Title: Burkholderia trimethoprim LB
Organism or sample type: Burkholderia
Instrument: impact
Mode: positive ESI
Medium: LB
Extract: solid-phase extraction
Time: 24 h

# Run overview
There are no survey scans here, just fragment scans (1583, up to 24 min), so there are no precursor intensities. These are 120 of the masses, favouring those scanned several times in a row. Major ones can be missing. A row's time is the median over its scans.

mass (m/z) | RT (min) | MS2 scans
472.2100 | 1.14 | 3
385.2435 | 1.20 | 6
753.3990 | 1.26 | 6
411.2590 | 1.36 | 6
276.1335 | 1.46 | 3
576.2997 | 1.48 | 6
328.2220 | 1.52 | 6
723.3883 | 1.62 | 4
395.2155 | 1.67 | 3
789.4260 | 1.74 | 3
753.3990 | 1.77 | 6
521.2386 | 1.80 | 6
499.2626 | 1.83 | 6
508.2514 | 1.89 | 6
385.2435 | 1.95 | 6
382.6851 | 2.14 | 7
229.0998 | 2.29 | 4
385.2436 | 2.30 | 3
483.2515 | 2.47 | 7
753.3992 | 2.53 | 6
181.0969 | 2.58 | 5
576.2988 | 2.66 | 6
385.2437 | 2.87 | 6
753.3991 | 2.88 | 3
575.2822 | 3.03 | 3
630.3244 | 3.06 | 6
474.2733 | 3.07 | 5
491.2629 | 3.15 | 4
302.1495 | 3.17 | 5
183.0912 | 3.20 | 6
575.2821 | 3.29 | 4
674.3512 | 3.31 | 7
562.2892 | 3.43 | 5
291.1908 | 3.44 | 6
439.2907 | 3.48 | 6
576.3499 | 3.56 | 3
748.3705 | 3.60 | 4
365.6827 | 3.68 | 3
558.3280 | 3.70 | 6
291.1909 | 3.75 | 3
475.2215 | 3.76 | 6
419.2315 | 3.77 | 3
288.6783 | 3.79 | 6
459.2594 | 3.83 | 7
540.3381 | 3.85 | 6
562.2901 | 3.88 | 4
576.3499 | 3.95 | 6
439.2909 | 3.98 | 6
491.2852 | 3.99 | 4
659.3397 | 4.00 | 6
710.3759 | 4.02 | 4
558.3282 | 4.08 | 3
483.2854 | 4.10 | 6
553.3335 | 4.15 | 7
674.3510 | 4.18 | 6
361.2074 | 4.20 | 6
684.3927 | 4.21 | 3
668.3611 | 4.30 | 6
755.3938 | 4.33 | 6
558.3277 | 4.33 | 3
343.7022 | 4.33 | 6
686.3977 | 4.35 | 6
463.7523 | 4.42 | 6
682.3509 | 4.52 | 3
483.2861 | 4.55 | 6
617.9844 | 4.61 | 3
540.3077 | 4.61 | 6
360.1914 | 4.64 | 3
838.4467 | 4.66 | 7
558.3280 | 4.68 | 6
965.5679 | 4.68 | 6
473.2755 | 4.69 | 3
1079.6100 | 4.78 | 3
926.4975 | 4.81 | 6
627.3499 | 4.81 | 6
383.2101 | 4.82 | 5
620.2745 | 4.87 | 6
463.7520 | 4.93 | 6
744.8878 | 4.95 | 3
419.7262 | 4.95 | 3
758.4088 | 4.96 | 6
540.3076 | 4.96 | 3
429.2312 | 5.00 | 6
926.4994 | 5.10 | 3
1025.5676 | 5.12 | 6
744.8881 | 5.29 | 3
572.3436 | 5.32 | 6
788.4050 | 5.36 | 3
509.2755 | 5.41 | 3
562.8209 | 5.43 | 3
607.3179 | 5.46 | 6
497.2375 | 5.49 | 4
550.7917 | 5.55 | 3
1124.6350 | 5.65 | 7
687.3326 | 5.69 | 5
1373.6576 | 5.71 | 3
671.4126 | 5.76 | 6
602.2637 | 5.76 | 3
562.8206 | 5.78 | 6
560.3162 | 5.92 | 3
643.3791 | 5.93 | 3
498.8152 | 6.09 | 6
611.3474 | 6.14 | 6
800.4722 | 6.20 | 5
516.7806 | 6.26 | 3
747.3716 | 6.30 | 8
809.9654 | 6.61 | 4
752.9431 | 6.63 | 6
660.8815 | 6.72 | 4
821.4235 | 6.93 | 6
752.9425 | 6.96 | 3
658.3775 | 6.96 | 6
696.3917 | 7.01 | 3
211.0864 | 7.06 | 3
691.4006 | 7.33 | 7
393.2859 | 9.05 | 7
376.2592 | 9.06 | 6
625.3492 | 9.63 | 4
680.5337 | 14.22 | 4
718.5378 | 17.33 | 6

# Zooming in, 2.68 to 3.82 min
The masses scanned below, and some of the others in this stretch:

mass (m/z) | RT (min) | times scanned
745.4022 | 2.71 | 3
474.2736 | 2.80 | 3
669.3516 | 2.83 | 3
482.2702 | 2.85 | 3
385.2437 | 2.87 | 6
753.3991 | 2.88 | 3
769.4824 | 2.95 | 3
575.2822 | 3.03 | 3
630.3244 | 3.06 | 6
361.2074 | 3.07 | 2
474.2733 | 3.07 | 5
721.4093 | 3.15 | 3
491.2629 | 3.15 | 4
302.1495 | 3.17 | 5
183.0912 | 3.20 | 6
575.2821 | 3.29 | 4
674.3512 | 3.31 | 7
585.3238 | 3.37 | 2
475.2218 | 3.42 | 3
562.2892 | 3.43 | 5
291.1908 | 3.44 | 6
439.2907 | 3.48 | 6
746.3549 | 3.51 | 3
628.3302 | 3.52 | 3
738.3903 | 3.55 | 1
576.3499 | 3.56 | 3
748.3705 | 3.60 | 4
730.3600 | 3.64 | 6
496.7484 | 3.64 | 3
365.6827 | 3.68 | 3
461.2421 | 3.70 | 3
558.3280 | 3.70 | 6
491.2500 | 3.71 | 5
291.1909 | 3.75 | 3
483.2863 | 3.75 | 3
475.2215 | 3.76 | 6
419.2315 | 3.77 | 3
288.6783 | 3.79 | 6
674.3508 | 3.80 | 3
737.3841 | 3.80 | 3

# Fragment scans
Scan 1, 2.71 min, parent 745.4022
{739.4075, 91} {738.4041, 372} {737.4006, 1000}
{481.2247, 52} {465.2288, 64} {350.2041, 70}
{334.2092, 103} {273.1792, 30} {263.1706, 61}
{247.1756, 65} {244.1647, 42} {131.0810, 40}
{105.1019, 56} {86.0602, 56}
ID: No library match. No confident formula. Small ions: 105.1019 C4H13N2O+, 86.0602 C4H8NO+.

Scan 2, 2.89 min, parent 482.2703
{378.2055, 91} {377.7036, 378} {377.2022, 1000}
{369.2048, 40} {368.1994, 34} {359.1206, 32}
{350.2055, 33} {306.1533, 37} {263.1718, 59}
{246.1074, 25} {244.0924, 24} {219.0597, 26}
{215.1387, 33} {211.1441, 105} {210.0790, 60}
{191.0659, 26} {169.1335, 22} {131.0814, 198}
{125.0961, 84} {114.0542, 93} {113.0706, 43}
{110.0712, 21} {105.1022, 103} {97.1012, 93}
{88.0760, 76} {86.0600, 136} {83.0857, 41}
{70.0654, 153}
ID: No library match. No confident formula. Small ions: 131.0814 C5H11N2O2+, 125.0961 C8H13O+, 114.0542 C5H8NO2+, 105.1022 C4H13N2O+, 97.1012 C7H13+, 88.0760 C4H10NO+, 86.0600 C4H8NO+, 70.0654 C4H8N+. Often a marker: 70.0654 (proline immonium); isomers are possible.

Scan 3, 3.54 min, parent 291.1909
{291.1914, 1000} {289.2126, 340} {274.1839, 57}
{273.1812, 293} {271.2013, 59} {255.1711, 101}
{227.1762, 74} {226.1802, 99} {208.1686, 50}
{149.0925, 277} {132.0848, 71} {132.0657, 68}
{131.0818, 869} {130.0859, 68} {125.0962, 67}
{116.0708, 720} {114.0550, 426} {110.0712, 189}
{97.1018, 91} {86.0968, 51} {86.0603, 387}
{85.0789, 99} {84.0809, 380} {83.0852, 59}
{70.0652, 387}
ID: Ion C13H27N2O5+, likely [M+H]+ of C13H26N2O5; structure open. Confidence 0.71.
Peaks:
- 291.1914 C13H27N2O5+ (precursor)
- 273.1812 C13H25N2O4+ loss of H2O
- 255.1711 C13H23N2O3+ loss of 2 H2O
- 227.1762 C12H23N2O2+ loss of CH2O2 + H2O
- 149.0925 C5H13N2O3+
- 132.0657 C5H10NO3+
- 131.0818 C5H11N2O2+
- 130.0859 C6H12NO2+
- 125.0962 C8H13O+
- 116.0708 C5H10NO2+
- 114.0550 C5H8NO2+
- 97.1018 C7H13+
- 86.0968 C5H12N+
- 86.0603 C4H8NO+
- 84.0809 C5H10N+
- 83.0852 C6H11+
- 70.0652 C4H8N+

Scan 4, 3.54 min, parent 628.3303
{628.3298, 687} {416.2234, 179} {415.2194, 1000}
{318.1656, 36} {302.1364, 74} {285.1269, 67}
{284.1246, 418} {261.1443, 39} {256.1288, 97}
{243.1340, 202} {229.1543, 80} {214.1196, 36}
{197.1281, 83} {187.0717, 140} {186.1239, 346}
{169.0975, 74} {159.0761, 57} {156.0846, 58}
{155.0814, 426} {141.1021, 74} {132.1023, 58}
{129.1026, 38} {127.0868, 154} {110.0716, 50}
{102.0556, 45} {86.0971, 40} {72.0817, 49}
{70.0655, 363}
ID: Ion C27H46N7O10+, likely [M+H]+ of C27H45N7O10; structure open. Confidence 0.92.
Peaks:
- 628.3298 C27H46N7O10+ (precursor)
- 415.2194 C18H31N4O7+
- 302.1364 C13H16N7O2+
- 256.1288 C11H18N3O4+
- 229.1543 C11H21N2O3+
- 197.1281 C10H17N2O2+
- 186.1239 C8H16N3O2+
- 169.0975 C8H13N2O2+
- 159.0761 C6H11N2O3+
- 155.0814 C7H11N2O2+
- 141.1021 C7H13N2O+
- 132.1023 C6H14NO2+
- 127.0868 C6H11N2O+
- 110.0716 C5H8N3+
- 102.0556 C4H8NO2+
- 86.0971 C5H12N+
- 72.0817 C4H10N+
- 70.0655 C4H8N+

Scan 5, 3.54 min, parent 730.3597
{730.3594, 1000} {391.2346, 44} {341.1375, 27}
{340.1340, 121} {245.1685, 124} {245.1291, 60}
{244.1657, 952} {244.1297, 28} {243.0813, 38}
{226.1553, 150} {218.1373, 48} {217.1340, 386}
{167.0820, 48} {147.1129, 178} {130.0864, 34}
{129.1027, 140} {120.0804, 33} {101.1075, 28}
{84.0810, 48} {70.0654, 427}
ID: Ion C35H52N7O8S+, likely [M+H]+ of C35H51N7O8S; structure open. Confidence 0.99.
Peaks:
- 730.3594 C35H52N7O8S+ (precursor)
- 245.1291 C14H17N2O2+
- 244.1657 C11H22N3O3+
- 226.1553 C11H20N3O2+
- 217.1340 C13H17N2O+
- 167.0820 C8H11N2O2+
- 147.1129 C6H15N2O2+
- 129.1027 C6H13N2O+
- 84.0810 C5H10N+
- 70.0654 C4H8N+

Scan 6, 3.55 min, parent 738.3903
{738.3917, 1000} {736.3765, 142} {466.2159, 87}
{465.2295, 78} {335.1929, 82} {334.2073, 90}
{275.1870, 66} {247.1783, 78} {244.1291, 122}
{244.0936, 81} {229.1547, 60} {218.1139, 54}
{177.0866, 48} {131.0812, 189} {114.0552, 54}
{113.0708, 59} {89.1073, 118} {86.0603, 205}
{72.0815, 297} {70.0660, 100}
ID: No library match. No confident formula. Small ions: 131.0812 C5H11N2O2+, 114.0552 C5H8NO2+, 113.0708 C5H9N2O+, 89.1073 C4H13N2+, 86.0603 C4H8NO+, 72.0815 C4H10N+.

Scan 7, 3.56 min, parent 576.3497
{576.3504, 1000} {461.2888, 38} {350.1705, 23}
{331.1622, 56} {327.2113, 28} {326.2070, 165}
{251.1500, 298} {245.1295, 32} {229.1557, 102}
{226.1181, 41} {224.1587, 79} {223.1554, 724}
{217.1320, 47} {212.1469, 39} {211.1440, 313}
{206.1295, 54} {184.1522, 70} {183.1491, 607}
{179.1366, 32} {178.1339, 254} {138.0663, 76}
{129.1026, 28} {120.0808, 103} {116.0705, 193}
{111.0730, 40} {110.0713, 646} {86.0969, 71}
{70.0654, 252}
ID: Ion C28H46N7O6+, likely [M+H]+ of C28H45N7O6; structure open. Confidence 0.98.
Peaks:
- 576.3504 C28H46N7O6+ (precursor)
- 331.1622 C13H23N4O6+
- 326.2070 C16H28N3O4+
- 245.1295 C14H17N2O2+
- 229.1557 C11H21N2O3+
- 226.1181 C10H16N3O3+
- 223.1554 C11H19N4O+
- 211.1440 C11H19N2O2+
- 206.1295 C11H16N3O+
- 183.1491 C10H19N2O+
- 178.1339 C10H16N3+
- 138.0663 C6H8N3O+
- 120.0808 C8H10N+
- 116.0705 C5H10NO2+
- 110.0713 C5H8N3+
- 86.0969 C5H12N+
- 70.0654 C4H8N+

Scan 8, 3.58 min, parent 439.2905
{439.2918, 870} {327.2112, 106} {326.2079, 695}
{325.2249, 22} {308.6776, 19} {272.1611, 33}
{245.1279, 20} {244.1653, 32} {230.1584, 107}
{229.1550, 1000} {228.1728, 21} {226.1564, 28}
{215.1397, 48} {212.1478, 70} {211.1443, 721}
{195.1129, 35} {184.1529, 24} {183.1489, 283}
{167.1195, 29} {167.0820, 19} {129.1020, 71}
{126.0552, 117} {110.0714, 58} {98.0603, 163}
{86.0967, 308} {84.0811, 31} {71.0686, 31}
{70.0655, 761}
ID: Ion C22H39N4O5+, likely [M+H]+ of C22H38N4O5; structure open. Confidence 0.98.
Structure candidates for C22H38N4O5 [M+H]+, most likely first:
- CC(C)CC(N)C(=O)N1CCCC1C(=O)N1CCCC1C(=O)NC(CC(C)C)C(=O)O 0.04
- CCC(C)C(NC(=O)C1CCCN1C(=O)C1CCCN1C(=O)C(N)CC(C)C)C(=O)O (in silico) 0.04
- CCC(C)C(N)C(=O)N1CCCC1C(=O)N1CCCC1C(=O)NC(C(=O)O)C(C)CC (in silico) 0.03
- CCC(C)C(N)C(=O)N1CCCC1C(=O)N1CCCC1C(=O)NC(CC(C)C)C(=O)O (in silico) 0.03
- other 0.86
Peaks:
- 439.2918 C22H39N4O5+ (precursor)
- 326.2079 C16H28N3O4+
- 229.1550 C11H21N2O3+
- 215.1397 C10H19N2O3+
- 211.1443 C11H19N2O2+
- 183.1489 C10H19N2O+
- 129.1020 C6H13N2O+
- 126.0552 C6H8NO2+
- 110.0714 C5H8N3+
- 98.0603 C5H8NO+
- 86.0967 C5H12N+
- 70.0655 C4H8N+

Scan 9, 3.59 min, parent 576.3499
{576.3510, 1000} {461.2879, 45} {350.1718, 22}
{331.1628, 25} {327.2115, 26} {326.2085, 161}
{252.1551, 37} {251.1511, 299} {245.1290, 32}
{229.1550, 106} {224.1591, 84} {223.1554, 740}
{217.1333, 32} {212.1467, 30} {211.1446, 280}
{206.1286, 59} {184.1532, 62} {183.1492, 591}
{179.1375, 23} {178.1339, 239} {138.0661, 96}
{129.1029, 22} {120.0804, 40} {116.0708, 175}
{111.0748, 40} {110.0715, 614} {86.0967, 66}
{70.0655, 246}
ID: Ion C28H46N7O6+, likely [M+H]+ of C28H45N7O6; structure open. Confidence 0.99.
Peaks:
- 576.3510 C28H46N7O6+ (precursor)
- 251.1511 C12H19N4O2+
- 245.1290 C14H17N2O2+
- 229.1550 C11H21N2O3+
- 223.1554 C11H19N4O+
- 217.1333 C13H17N2O+
- 211.1446 C11H19N2O2+
- 206.1286 C11H16N3O+
- 183.1492 C10H19N2O+
- 178.1339 C10H16N3+
- 138.0661 C6H8N3O+
- 120.0804 C8H10N+
- 116.0708 C5H10NO2+
- 110.0715 C5H8N3+
- 86.0967 C5H12N+
- 70.0655 C4H8N+

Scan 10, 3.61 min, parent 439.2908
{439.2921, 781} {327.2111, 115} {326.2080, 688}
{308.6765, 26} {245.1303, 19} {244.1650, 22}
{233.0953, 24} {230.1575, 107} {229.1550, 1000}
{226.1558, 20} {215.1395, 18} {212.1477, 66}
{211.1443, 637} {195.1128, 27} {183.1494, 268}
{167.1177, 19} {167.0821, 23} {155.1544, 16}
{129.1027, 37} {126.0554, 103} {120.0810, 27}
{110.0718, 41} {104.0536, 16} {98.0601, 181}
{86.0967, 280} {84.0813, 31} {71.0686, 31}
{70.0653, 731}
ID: Ion C22H39N4O5+, likely [M+H]+ of C22H38N4O5; structure open. Confidence 0.98.
Structure candidates for C22H38N4O5 [M+H]+, most likely first:
- CC(C)CC(N)C(=O)N1CCCC1C(=O)N1CCCC1C(=O)NC(CC(C)C)C(=O)O 0.04
- CCC(C)C(NC(=O)C1CCCN1C(=O)C1CCCN1C(=O)C(N)CC(C)C)C(=O)O (in silico) 0.04
- CCC(C)C(N)C(=O)N1CCCC1C(=O)N1CCCC1C(=O)NC(C(=O)O)C(C)CC (in silico) 0.03
- CCC(C)C(N)C(=O)N1CCCC1C(=O)N1CCCC1C(=O)NC(CC(C)C)C(=O)O (in silico) 0.03
- other 0.86
Peaks:
- 439.2921 C22H39N4O5+ (precursor)
- 326.2080 C16H28N3O4+
- 229.1550 C11H21N2O3+
- 211.1443 C11H19N2O2+
- 183.1494 C10H19N2O+
- 126.0554 C6H8NO2+
- 110.0718 C5H8N3+
- 98.0601 C5H8NO+
- 86.0967 C5H12N+
- 70.0653 C4H8N+

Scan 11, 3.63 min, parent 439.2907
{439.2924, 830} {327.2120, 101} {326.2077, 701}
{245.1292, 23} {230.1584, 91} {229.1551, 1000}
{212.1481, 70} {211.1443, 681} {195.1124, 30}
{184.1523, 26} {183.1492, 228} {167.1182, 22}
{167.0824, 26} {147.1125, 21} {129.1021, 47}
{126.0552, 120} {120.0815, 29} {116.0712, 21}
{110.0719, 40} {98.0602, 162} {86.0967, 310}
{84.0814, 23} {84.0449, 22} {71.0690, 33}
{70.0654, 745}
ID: Ion C22H39N4O5+, likely [M+H]+ of C22H38N4O5; structure open. Confidence 0.99.
Structure candidates for C22H38N4O5 [M+H]+, most likely first:
- CC(C)CC(N)C(=O)N1CCCC1C(=O)N1CCCC1C(=O)NC(CC(C)C)C(=O)O 0.04
- CCC(C)C(NC(=O)C1CCCN1C(=O)C1CCCN1C(=O)C(N)CC(C)C)C(=O)O (in silico) 0.04
- CCC(C)C(N)C(=O)N1CCCC1C(=O)N1CCCC1C(=O)NC(C(=O)O)C(C)CC (in silico) 0.03
- CCC(C)C(N)C(=O)N1CCCC1C(=O)N1CCCC1C(=O)NC(CC(C)C)C(=O)O (in silico) 0.03
- other 0.86
Peaks:
- 439.2924 C22H39N4O5+ (precursor)
- 326.2077 C16H28N3O4+
- 229.1551 C11H21N2O3+
- 211.1443 C11H19N2O2+
- 183.1492 C10H19N2O+
- 129.1021 C6H13N2O+
- 126.0552 C6H8NO2+
- 110.0719 C5H8N3+
- 98.0602 C5H8NO+
- 86.0967 C5H12N+
- 70.0654 C4H8N+

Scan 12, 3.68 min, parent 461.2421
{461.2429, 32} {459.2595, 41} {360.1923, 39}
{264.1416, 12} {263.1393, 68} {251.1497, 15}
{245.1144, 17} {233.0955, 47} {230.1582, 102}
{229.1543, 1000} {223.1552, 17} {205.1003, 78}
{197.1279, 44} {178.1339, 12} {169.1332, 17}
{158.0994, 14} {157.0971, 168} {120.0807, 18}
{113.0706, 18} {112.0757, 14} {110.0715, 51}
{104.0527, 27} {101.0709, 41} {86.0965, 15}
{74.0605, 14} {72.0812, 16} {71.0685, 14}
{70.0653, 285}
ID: Ion C20H37N4O6S+, likely [M+H]+ of C20H36N4O6S; structure open. Confidence 0.98.
Structure candidates for C20H36N4O6S [M+H]+, most likely first:
- CCC(C)C(NC(=O)C1CCCN1C(=O)C(CCSC)NC(=O)C(N)C(C)O)C(=O)O (in silico) 0.11
- CSCCC(NC(=O)C(N)C(C)O)C(=O)N1CCCC1C(=O)NC(CC(C)C)C(=O)O (in silico) 0.05
- other 0.84
Peaks:
- 461.2429 C20H37N4O6S+ (precursor)
- 263.1393 C14H19N2O3+
- 229.1543 C11H21N2O3+
- 197.1279 C10H17N2O2+
- 157.0971 C7H13N2O2+
- 110.0715 C5H8N3+
- 101.0709 C4H9N2O+
- 70.0653 C4H8N+

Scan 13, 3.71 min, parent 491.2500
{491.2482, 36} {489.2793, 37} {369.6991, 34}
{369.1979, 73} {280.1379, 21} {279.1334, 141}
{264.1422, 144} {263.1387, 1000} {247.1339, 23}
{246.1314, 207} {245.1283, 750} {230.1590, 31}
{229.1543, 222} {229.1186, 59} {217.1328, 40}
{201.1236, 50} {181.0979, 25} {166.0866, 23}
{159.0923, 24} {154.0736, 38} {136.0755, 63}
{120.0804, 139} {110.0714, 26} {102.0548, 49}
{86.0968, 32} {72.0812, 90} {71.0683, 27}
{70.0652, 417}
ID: Ion C24H35N4O7+, likely [M+H]+ of C24H34N4O7; structure open. Confidence 0.95.
Structure candidates for C24H34N4O7 [M+H]+, most likely first:
- CC(C)C(N)C(=O)NC(CCC(=O)O)C(=O)N1CCCC1C(=O)NC(Cc1ccccc1)C(=O)O (in silico) 0.21
- other 0.79
Peaks:
- 491.2482 C24H35N4O7+ (precursor)
- 279.1334 C14H19N2O4+
- 263.1387 C14H19N2O3+
- 245.1283 C14H17N2O2+
- 229.1543 C11H21N2O3+
- 229.1186 C10H17N2O4+
- 217.1328 C13H17N2O+
- 201.1236 C9H17N2O3+
- 136.0755 C8H10NO+
- 120.0804 C8H10N+
- 102.0548 C4H8NO2+
- 72.0812 C4H10N+
- 70.0652 C4H8N+

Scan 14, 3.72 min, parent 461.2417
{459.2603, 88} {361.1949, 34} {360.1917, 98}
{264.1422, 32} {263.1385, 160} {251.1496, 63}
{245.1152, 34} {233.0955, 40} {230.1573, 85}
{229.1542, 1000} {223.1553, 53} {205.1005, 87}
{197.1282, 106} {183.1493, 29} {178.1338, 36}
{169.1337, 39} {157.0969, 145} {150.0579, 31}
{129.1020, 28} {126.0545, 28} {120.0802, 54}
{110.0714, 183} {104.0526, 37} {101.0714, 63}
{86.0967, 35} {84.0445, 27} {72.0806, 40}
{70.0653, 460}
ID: Ion C20H37N4O6S+, likely [M+H]+ of C20H36N4O6S; structure open. Confidence 0.96.
Structure candidates for C20H36N4O6S [M+H]+, most likely first:
- CCC(C)C(NC(=O)C1CCCN1C(=O)C(CCSC)NC(=O)C(N)C(C)O)C(=O)O (in silico) 0.11
- CSCCC(NC(=O)C(N)C(C)O)C(=O)N1CCCC1C(=O)NC(CC(C)C)C(=O)O (in silico) 0.05
- other 0.84
Peaks:
- 360.1917 C19H26N3O4+
- 263.1385 C14H19N2O3+
- 229.1542 C11H21N2O3+
- 197.1282 C10H17N2O2+
- 157.0969 C7H13N2O2+
- 120.0802 C8H10N+
- 110.0714 C5H8N3+
- 101.0714 C4H9N2O+
- 72.0806 C4H10N+
- 70.0653 C4H8N+

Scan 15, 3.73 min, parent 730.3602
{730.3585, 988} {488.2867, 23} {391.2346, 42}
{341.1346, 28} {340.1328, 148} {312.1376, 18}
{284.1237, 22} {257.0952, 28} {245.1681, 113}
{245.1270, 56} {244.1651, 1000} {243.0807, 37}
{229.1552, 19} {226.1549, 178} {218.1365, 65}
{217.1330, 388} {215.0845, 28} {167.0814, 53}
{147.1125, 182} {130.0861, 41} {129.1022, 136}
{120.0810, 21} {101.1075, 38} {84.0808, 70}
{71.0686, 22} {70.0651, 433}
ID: Ion C35H52N7O8S+, likely [M+H]+ of C35H51N7O8S; structure open. Confidence 0.99.
Peaks:
- 730.3585 C35H52N7O8S+ (precursor)
- 244.1651 C11H22N3O3+
- 226.1549 C11H20N3O2+
- 217.1330 C13H17N2O+
- 167.0814 C8H11N2O2+
- 147.1125 C6H15N2O2+
- 130.0861 C6H12NO2+
- 129.1022 C6H13N2O+
- 84.0808 C5H10N+
- 70.0651 C4H8N+

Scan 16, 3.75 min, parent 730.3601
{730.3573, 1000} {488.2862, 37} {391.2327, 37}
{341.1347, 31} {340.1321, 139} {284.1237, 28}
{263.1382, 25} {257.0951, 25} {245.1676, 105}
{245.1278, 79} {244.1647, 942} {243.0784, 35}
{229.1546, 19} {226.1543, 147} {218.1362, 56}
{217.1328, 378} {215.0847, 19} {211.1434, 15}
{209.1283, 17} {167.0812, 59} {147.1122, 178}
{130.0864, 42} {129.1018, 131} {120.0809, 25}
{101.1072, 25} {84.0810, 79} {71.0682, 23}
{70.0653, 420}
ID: Ion C35H52N7O8S+, likely [M+H]+ of C35H51N7O8S; structure open. Confidence 0.99. Likely class: Carboxylic acids and derivatives.
Peaks:
- 730.3573 C35H52N7O8S+ (precursor)
- 245.1278 C14H17N2O2+
- 244.1647 C11H22N3O3+
- 226.1543 C11H20N3O2+
- 217.1328 C13H17N2O+
- 167.0812 C8H11N2O2+
- 147.1122 C6H15N2O2+
- 130.0864 C6H12NO2+
- 129.1018 C6H13N2O+
- 84.0810 C5H10N+
- 70.0653 C4H8N+

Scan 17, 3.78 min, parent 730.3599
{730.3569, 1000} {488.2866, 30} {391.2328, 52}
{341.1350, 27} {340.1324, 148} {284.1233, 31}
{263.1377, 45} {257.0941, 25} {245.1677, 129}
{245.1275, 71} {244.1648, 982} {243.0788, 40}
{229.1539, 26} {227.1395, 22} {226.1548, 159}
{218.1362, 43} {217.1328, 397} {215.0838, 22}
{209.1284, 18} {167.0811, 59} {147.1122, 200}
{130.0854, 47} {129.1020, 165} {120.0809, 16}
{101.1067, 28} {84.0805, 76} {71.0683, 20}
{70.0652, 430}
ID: Ion C35H52N7O8S+, likely [M+H]+ of C35H51N7O8S; structure open. Confidence 0.99.
Peaks:
- 730.3569 C35H52N7O8S+ (precursor)
- 245.1275 C14H17N2O2+
- 244.1648 C11H22N3O3+
- 226.1548 C11H20N3O2+
- 217.1328 C13H17N2O+
- 167.0811 C8H11N2O2+
- 147.1122 C6H15N2O2+
- 130.0854 C6H12NO2+
- 129.1020 C6H13N2O+
- 84.0805 C5H10N+
- 70.0652 C4H8N+

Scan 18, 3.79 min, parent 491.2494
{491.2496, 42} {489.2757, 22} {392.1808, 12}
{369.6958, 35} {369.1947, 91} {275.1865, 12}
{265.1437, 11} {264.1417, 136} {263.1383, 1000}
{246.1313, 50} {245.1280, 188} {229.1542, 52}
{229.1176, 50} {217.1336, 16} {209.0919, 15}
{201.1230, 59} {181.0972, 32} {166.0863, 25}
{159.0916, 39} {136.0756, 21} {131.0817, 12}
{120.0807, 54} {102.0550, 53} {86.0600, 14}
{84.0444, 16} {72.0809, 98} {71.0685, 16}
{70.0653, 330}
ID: Ion C24H35N4O7+, likely [M+H]+ of C24H34N4O7; structure open. Confidence 0.99.
Structure candidates for C24H34N4O7 [M+H]+, most likely first:
- CC(C)C(N)C(=O)NC(CCC(=O)O)C(=O)N1CCCC1C(=O)NC(Cc1ccccc1)C(=O)O (in silico) 0.21
- other 0.79
Peaks:
- 491.2496 C24H35N4O7+ (precursor)
- 263.1383 C14H19N2O3+
- 245.1280 C14H17N2O2+
- 229.1542 C11H21N2O3+
- 229.1176 C10H17N2O4+
- 201.1230 C9H17N2O3+
- 120.0807 C8H10N+
- 102.0550 C4H8NO2+
- 72.0809 C4H10N+
- 70.0653 C4H8N+

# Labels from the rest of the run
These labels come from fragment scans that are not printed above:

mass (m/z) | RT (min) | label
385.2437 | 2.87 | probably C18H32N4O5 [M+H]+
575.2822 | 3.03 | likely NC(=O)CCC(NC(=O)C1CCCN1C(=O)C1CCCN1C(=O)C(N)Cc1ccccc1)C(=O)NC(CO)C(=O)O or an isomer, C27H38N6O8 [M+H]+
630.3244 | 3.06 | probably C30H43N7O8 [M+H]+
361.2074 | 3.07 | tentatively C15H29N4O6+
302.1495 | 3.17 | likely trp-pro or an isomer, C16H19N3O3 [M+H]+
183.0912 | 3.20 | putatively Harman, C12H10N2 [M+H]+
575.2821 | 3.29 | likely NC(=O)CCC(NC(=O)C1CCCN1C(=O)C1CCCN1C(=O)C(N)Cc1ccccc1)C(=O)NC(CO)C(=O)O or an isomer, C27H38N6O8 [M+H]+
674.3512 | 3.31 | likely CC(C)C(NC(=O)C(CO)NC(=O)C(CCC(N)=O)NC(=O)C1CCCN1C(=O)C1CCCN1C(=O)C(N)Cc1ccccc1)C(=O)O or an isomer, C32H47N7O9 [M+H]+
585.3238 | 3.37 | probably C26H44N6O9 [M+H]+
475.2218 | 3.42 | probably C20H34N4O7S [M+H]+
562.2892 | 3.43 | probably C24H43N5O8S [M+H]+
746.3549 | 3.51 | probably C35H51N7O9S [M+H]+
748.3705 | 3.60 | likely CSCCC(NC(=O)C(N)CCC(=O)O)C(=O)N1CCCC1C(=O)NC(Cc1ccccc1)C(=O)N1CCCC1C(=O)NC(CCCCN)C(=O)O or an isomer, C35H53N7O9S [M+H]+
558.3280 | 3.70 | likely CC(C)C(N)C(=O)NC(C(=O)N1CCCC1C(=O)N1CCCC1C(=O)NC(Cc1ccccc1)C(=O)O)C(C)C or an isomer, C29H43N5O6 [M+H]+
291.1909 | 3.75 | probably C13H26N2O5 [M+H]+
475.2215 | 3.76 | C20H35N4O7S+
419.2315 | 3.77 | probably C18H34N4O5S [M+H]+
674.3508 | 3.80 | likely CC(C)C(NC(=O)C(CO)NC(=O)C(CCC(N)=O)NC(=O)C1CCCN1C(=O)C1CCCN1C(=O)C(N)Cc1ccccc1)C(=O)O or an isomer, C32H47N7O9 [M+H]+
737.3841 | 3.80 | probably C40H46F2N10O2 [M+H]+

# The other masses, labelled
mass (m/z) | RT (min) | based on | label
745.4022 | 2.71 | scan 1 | unassigned
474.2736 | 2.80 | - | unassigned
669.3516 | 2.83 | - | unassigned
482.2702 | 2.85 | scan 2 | unassigned
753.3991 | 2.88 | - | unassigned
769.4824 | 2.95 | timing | probably [2M+H]+ of the molecule that gives 385.2437 (C18H32N4O5)
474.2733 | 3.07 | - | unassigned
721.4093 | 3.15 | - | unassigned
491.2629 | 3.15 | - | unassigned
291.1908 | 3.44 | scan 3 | probably C13H26N2O5 [M+H]+
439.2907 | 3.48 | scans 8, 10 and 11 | probably C22H38N4O5 [M+H]+
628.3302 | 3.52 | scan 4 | probably C27H45N7O10 [M+H]+
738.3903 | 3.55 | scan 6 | unassigned
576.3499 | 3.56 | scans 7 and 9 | probably C28H45N7O6 [M+H]+
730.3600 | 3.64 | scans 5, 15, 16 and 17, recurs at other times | probably C35H51N7O8S [M+H]+ (perhaps background, or a peak's tail)
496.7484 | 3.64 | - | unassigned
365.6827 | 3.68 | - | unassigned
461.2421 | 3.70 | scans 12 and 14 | probably C20H36N4O6S [M+H]+
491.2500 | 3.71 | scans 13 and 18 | probably C24H34N4O7 [M+H]+
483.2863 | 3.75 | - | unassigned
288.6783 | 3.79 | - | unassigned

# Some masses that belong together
- At 2.87 min, 2 masses probably come from one molecule, C18H32N4O5: 385.2437 [M+H]+ and 769.4824 [2M+H]+.